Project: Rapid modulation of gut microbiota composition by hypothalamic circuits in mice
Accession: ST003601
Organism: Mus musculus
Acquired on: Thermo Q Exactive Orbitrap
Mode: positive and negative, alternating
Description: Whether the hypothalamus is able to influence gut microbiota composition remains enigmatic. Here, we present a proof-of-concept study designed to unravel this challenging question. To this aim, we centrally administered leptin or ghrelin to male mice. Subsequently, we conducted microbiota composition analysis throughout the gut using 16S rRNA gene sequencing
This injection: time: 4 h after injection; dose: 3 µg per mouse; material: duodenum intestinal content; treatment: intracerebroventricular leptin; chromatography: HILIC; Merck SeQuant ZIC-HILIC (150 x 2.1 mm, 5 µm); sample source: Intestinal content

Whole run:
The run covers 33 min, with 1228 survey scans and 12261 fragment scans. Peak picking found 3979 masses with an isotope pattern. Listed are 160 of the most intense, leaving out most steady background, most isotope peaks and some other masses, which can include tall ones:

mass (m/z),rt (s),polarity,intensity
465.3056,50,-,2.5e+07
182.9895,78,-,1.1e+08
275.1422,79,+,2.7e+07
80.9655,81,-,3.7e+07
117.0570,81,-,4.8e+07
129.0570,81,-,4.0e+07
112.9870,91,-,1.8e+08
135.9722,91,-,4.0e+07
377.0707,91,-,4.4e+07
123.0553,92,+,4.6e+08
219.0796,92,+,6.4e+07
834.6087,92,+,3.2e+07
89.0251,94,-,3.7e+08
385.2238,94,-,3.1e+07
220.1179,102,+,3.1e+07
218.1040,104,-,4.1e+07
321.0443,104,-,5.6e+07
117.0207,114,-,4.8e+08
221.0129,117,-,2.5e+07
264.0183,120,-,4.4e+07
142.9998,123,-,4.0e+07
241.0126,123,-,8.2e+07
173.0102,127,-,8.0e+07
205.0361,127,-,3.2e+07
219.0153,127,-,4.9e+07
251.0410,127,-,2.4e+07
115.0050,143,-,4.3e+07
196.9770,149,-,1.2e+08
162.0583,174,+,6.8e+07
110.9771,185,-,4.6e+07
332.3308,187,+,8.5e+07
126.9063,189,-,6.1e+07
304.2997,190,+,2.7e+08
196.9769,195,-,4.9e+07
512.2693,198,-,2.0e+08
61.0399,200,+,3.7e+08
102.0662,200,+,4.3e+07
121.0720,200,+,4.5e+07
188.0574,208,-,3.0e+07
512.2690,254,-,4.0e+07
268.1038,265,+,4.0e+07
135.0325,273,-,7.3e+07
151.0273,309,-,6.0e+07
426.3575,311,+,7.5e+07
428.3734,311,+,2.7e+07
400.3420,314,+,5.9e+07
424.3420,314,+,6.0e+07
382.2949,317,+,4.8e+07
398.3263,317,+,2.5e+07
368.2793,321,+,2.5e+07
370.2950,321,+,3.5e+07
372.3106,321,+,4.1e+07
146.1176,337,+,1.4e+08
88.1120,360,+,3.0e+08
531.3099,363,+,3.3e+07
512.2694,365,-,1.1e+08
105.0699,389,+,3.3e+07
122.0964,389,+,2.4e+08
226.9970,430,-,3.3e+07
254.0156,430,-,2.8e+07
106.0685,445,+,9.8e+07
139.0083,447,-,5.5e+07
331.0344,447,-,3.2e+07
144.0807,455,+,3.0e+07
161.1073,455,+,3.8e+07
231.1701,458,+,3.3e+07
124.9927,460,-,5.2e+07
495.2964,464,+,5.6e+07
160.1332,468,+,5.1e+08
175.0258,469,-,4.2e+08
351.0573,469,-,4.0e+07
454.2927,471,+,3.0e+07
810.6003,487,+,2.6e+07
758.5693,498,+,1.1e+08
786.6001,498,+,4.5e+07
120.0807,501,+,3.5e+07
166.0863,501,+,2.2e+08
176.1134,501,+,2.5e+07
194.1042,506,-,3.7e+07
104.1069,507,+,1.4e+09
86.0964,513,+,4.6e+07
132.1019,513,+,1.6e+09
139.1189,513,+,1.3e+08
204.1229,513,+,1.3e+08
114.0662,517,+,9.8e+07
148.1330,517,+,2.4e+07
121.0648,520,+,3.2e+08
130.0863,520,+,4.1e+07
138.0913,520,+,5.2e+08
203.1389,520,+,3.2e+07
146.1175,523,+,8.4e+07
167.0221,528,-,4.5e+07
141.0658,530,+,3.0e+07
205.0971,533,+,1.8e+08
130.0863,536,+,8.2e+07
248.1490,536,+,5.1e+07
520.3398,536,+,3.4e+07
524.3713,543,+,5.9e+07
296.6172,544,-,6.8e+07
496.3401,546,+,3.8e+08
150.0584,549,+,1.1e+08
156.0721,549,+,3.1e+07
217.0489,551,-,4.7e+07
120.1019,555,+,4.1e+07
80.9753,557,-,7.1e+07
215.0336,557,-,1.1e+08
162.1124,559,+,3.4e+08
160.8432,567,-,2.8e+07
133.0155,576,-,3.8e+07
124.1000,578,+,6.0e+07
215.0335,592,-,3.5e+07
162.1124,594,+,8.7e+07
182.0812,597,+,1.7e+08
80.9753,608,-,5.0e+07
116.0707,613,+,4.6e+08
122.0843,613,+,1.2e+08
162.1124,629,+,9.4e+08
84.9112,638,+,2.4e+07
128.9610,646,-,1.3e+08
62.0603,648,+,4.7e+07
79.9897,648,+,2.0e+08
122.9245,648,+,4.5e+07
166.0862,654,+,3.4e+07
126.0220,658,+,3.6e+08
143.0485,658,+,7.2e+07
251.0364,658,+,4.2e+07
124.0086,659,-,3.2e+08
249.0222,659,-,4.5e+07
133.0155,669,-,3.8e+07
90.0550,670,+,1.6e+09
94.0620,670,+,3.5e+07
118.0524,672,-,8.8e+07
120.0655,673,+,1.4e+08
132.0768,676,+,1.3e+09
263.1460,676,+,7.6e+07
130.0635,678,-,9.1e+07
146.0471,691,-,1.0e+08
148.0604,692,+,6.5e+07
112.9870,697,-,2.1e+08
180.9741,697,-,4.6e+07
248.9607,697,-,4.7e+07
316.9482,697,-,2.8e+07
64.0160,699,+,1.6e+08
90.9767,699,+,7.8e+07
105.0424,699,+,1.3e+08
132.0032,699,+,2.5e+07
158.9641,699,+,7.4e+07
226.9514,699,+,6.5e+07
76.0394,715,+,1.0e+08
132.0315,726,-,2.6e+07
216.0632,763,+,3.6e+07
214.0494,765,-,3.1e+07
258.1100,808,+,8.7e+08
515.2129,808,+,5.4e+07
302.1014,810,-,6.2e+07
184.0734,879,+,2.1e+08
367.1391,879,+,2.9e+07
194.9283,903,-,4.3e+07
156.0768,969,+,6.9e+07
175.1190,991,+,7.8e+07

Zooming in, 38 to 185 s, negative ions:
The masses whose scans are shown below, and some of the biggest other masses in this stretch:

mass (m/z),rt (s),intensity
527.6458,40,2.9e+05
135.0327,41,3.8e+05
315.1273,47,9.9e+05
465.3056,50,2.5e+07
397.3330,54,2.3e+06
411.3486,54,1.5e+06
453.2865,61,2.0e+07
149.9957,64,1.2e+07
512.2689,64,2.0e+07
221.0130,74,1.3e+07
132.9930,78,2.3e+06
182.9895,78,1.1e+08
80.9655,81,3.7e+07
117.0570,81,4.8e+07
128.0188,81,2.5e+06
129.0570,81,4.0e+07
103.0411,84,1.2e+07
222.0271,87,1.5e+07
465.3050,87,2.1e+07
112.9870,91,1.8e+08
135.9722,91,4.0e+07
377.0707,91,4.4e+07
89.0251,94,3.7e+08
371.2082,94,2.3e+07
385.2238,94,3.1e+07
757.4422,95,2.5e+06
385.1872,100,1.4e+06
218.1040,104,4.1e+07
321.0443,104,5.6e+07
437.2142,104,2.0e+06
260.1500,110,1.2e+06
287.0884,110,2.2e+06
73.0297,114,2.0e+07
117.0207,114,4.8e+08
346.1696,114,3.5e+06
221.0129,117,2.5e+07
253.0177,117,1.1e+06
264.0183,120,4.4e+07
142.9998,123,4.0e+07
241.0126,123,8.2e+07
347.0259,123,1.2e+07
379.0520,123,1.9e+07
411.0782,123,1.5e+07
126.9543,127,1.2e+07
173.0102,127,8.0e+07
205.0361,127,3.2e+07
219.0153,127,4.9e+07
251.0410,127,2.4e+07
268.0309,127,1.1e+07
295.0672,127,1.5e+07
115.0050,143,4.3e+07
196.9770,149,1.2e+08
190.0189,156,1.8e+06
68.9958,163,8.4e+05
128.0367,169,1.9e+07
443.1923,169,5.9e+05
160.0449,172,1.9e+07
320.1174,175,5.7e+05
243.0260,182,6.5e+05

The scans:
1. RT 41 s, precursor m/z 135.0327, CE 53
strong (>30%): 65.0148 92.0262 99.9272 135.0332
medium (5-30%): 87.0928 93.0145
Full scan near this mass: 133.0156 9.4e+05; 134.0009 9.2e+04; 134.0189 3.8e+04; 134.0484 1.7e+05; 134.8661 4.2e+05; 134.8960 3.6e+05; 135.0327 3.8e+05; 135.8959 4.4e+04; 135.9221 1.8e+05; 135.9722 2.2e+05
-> Mass differences fit HNCO to 92.0262. The spectrum may be mixed.

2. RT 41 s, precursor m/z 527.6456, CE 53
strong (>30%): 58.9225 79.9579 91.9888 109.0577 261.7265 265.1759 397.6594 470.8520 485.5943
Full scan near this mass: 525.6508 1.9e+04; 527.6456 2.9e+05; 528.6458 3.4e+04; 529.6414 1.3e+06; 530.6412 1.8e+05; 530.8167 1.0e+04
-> Likely inorganic or metal-containing ion.

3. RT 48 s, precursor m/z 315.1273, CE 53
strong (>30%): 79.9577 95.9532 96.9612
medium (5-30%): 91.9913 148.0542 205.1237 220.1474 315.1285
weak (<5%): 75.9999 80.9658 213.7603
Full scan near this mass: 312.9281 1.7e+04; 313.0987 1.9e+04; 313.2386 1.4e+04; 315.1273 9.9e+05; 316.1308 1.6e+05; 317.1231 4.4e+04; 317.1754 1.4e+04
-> Ion C15H23O5S-, likely [M-H]- of C15H24O5S; structure open.
Peak formulas, by exact mass:
- 80.9658: HO3S-
- 96.9612: HO4S-
- 205.1237: C13H17O2-
- 315.1285: precursor

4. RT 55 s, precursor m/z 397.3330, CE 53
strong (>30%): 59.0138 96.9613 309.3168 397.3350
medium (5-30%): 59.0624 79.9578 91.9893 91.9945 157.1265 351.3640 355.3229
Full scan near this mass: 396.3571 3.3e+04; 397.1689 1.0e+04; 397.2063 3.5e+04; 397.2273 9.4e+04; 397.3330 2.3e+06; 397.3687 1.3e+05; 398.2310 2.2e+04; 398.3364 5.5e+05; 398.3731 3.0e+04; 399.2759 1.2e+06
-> Ion C24H45O4-, likely [M-H]- of C24H46O4; structure open.
Peak formulas, by exact mass:
- 59.0138: C2H3O2-
- 309.3168: C21H41O- (loss of C3H4O3)
- 355.3229: C22H43O3- (loss of C2H2O)
- 397.3350: precursor
Ranked candidates for C24H46O4 [M-H]-:
- 2-acetyloxydocosanoic acid, CCCCCCCCCCCCCCCCCCCCC(OC(C)=O)C(=O)O (0.30)
- not listed (0.70)

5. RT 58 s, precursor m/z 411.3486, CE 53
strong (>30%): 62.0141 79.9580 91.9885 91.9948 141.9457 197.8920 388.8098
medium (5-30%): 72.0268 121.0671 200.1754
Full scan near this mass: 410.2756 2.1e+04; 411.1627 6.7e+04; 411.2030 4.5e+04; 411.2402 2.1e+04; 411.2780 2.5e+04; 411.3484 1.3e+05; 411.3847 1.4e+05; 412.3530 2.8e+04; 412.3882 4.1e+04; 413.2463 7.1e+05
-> Tentative composition C25H47O4-. This scan alone may not settle the call. Much of the strong signal is not assigned to this ion. The spectrum may be mixed.

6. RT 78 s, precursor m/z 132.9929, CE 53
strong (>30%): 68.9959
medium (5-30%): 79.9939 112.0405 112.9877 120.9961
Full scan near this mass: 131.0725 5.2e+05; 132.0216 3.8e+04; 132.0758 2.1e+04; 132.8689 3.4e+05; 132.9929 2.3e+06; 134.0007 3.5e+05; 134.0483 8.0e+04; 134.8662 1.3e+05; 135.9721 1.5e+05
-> Mass differences fit HF to 112.9877.

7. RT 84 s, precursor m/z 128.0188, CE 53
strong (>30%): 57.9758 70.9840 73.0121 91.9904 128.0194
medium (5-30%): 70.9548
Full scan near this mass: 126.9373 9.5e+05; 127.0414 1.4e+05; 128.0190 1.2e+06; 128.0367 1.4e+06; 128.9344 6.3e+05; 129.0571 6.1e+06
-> Likely inorganic or metal-containing ion. The spectrum may be mixed.

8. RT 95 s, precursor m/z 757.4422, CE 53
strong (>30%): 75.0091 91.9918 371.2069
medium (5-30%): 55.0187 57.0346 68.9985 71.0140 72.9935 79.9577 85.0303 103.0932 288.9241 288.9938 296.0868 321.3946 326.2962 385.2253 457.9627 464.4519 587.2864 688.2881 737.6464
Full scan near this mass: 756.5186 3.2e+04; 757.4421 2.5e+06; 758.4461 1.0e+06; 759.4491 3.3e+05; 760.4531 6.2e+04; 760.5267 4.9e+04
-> Small ions: 75.0091 C2H3O3-, 72.9935 C2HO3-, 71.0140 C3H3O2-, 57.0346 C3H5O-, 55.0187 C3H3O-.

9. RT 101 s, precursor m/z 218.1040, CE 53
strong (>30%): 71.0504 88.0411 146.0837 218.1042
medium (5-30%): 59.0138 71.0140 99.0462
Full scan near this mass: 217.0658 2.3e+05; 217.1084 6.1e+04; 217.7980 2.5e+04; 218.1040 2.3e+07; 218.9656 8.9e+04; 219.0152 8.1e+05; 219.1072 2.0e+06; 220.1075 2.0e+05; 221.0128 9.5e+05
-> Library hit: pantothenic acid; C9H17NO5; [M-H]-; CC(C)(CO)C(O)C(=O)NCCC(=O)O.
Peak formulas, by exact mass:
- 59.0138: C2H3O2- acetate or sugar cross-ring ion
- 71.0140: C3H3O2-
- 71.0504: C4H7O-
- 88.0411: C3H6NO2-
- 99.0462: C5H7O2-
- 218.1042: precursor

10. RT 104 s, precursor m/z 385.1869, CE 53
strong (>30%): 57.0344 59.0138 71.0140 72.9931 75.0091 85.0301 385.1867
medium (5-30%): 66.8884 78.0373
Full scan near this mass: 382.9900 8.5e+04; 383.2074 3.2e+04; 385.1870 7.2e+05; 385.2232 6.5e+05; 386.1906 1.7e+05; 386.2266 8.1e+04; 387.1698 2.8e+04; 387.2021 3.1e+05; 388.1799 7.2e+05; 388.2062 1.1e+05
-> Ion C19H29O8-, likely [M-H]- of C19H30O8; structure open.
Peak formulas, by exact mass:
- 57.0344: C3H5O-
- 59.0138: C2H3O2-
- 71.0140: C3H3O2-
- 72.9931: C2HO3-
- 75.0091: C2H3O3-
- 85.0301: C4H5O2-
- 385.1867: precursor

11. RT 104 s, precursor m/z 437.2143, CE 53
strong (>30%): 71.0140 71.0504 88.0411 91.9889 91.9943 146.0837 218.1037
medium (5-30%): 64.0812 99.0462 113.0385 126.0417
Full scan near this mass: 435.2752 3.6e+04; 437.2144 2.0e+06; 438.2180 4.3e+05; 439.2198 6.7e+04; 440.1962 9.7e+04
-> Comes out with scan 9, and together they fit one molecule, C9H17NO5, as [M-H]- there and [2M-H]- here. So this ion is probably C18H33N2O10-.
Peak formulas, by exact mass:
- 71.0140: C3H3O2-
- 71.0504: C4H7O-
- 88.0411: C3H6NO2-
- 99.0462: C5H7O2-
- 126.0417: C2H8NO5-
- 218.1037: C9H16NO5-

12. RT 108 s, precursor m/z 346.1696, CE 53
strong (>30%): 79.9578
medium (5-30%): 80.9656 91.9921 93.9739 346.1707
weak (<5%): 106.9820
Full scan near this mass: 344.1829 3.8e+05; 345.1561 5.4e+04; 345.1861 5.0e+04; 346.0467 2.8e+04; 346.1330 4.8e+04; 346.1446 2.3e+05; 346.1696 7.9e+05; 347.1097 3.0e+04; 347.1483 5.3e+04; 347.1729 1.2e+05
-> Ion C16H28NO5S-, likely [M-H]- of C16H29NO5S; structure open.
Peak formulas, by exact mass:
- 80.9656: HO3S-
- 346.1707: precursor

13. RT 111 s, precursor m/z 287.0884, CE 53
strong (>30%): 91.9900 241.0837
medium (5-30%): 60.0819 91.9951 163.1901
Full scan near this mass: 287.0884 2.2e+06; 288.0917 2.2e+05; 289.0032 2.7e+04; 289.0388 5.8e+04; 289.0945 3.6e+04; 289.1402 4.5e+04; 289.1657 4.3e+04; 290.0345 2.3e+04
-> Tentative composition C11H15N2O7-.
Peak formulas, by exact mass:
- 60.0819: C3H10N-
- 241.0837: C10H13N2O5- (loss of CH2O2)

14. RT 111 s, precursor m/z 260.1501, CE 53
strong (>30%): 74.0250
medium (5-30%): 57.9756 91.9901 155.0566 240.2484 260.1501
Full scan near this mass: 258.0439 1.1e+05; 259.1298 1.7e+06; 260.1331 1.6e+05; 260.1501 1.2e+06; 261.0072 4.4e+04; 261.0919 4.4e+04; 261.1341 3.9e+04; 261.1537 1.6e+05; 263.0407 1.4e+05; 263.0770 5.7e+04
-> Tentative composition C12H22NO5-.
Peak formulas, by exact mass:
- 74.0250: C2H4NO2-
- 260.1501: precursor

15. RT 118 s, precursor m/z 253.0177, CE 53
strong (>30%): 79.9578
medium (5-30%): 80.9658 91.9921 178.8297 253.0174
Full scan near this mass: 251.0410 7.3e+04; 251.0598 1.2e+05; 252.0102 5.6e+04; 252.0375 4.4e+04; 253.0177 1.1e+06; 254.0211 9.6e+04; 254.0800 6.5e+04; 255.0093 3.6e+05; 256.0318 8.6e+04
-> Ion C11H9O5S-, likely [M-H]- of C11H10O5S; structure open.
Peak formulas, by exact mass:
- 80.9658: HO3S-
- 253.0174: precursor
Ranked candidates for C11H10O5S [M-H]-:
- menadione sulfonic acid, CC1(S(=O)(=O)O)CC(=O)c2ccccc2C1=O (0.21)
- not listed (0.79)

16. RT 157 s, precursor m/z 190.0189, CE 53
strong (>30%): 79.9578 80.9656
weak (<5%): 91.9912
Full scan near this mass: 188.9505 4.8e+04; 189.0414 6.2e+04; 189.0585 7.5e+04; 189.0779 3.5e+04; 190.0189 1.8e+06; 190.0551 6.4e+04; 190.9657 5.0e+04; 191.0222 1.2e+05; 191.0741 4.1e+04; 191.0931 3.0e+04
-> Likely inorganic or metal-containing ion.

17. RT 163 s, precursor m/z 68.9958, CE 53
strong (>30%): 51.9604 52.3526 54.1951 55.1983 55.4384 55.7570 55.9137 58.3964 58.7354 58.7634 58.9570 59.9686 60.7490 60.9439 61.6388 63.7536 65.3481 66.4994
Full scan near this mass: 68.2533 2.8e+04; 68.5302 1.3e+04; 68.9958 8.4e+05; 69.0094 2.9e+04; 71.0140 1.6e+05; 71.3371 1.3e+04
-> Likely inorganic or metal-containing ion.

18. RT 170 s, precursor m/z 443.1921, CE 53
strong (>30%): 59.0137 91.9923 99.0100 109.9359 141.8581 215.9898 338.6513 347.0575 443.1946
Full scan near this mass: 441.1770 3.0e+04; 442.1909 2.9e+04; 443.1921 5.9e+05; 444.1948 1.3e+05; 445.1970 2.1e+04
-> Tentative composition C21H31O10-. This scan alone may not settle the call. Much of the strong signal is not assigned to this ion.

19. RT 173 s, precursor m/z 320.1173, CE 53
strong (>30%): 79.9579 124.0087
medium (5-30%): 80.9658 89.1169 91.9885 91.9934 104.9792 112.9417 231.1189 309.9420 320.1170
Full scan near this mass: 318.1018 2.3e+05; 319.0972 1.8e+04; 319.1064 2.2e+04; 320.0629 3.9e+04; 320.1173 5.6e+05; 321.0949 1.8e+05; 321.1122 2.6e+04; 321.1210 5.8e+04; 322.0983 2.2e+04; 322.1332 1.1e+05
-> Tentative composition C13H22NO6S-. This scan alone may not settle the call.
Peak formulas, by exact mass:
- 80.9658: HO3S-
- 320.1170: precursor

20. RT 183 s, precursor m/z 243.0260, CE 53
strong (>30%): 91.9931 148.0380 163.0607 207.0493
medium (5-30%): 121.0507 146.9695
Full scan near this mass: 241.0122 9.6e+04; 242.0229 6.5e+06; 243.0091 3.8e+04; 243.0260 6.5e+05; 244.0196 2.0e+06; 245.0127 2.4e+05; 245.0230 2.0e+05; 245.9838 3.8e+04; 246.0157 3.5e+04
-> Mass differences fit HCl to 207.0493, HPO3 to 163.0607. Small ions: 121.0507 C4H9O4-.

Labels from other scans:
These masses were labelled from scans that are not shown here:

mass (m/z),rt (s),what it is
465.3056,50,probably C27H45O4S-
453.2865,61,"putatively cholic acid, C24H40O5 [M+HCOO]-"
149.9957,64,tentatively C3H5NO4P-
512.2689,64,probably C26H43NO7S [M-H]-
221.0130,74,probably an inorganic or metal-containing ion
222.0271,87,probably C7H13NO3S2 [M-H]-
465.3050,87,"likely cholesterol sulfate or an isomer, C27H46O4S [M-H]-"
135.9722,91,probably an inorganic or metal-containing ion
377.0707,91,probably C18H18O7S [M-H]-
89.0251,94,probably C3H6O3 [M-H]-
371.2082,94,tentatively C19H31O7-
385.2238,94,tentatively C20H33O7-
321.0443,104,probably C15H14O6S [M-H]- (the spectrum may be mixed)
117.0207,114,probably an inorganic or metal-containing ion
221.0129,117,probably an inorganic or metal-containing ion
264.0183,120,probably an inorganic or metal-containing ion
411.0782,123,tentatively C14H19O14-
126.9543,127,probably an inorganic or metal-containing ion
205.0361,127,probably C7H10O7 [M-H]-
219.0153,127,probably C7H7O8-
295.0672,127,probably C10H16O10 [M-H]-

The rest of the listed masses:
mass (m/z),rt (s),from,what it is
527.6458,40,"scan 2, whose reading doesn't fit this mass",unknown
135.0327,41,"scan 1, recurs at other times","unknown (perhaps background, or a peak's tail)"
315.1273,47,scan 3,probably C15H24O5S [M-H]-
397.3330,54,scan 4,probably C24H46O4 [M-H]-
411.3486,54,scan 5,tentatively C25H47O4- (the spectrum may be mixed)
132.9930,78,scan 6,unknown
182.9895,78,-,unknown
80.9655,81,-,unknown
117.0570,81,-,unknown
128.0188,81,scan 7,probably an inorganic or metal-containing ion
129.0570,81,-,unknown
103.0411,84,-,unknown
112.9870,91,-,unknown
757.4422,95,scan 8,unknown
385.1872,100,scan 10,probably C19H30O8 [M-H]-
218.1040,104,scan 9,"putatively pantothenic acid, C9H17NO5 [M-H]-"
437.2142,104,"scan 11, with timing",probably [2M-H]- of the molecule that gives 218.1040 (putatively pantothenic acid)
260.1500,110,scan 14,tentatively C12H22NO5-
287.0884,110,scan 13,tentatively C11H15N2O7-
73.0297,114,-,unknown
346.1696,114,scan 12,probably C16H29NO5S [M-H]-
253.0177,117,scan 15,probably C11H10O5S [M-H]-
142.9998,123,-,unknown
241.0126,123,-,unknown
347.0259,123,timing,probably [2M-H]- of the molecule that gives 219.0153 (C6H6O6)
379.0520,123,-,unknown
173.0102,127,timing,probably [M-H]- of the molecule that gives 219.0153 (C6H6O6)
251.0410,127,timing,probably [M+HCOO]- of the molecule that gives 205.0361 (C7H10O7)
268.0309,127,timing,probably [M+NO3]- of the molecule that gives 205.0361 (C7H10O7)
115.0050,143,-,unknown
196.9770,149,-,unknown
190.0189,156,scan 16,probably an inorganic or metal-containing ion
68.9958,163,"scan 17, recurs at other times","probably an inorganic or metal-containing ion (perhaps background, or a peak's tail)"
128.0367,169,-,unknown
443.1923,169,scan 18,tentatively C21H31O10- (the spectrum may be mixed)
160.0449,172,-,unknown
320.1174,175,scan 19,tentatively C13H22NO6S-
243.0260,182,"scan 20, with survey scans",probably an isotope peak of 242.0229

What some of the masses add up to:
- At 104 s, 2 masses probably come from one molecule, putatively pantothenic acid (C9H17NO5): 218.1040 [M-H]- and 437.2142 [2M-H]-.
- At 127 s, 3 masses probably come from one molecule, C7H10O7: 205.0361 [M-H]-, 251.0410 [M+HCOO]- and 268.0309 [M+NO3]-.
- At 127 s, 3 masses probably come from one molecule, C6H6O6: 219.0153 [M+HCOO]-, 173.0102 [M-H]- and 347.0259 [2M-H]-.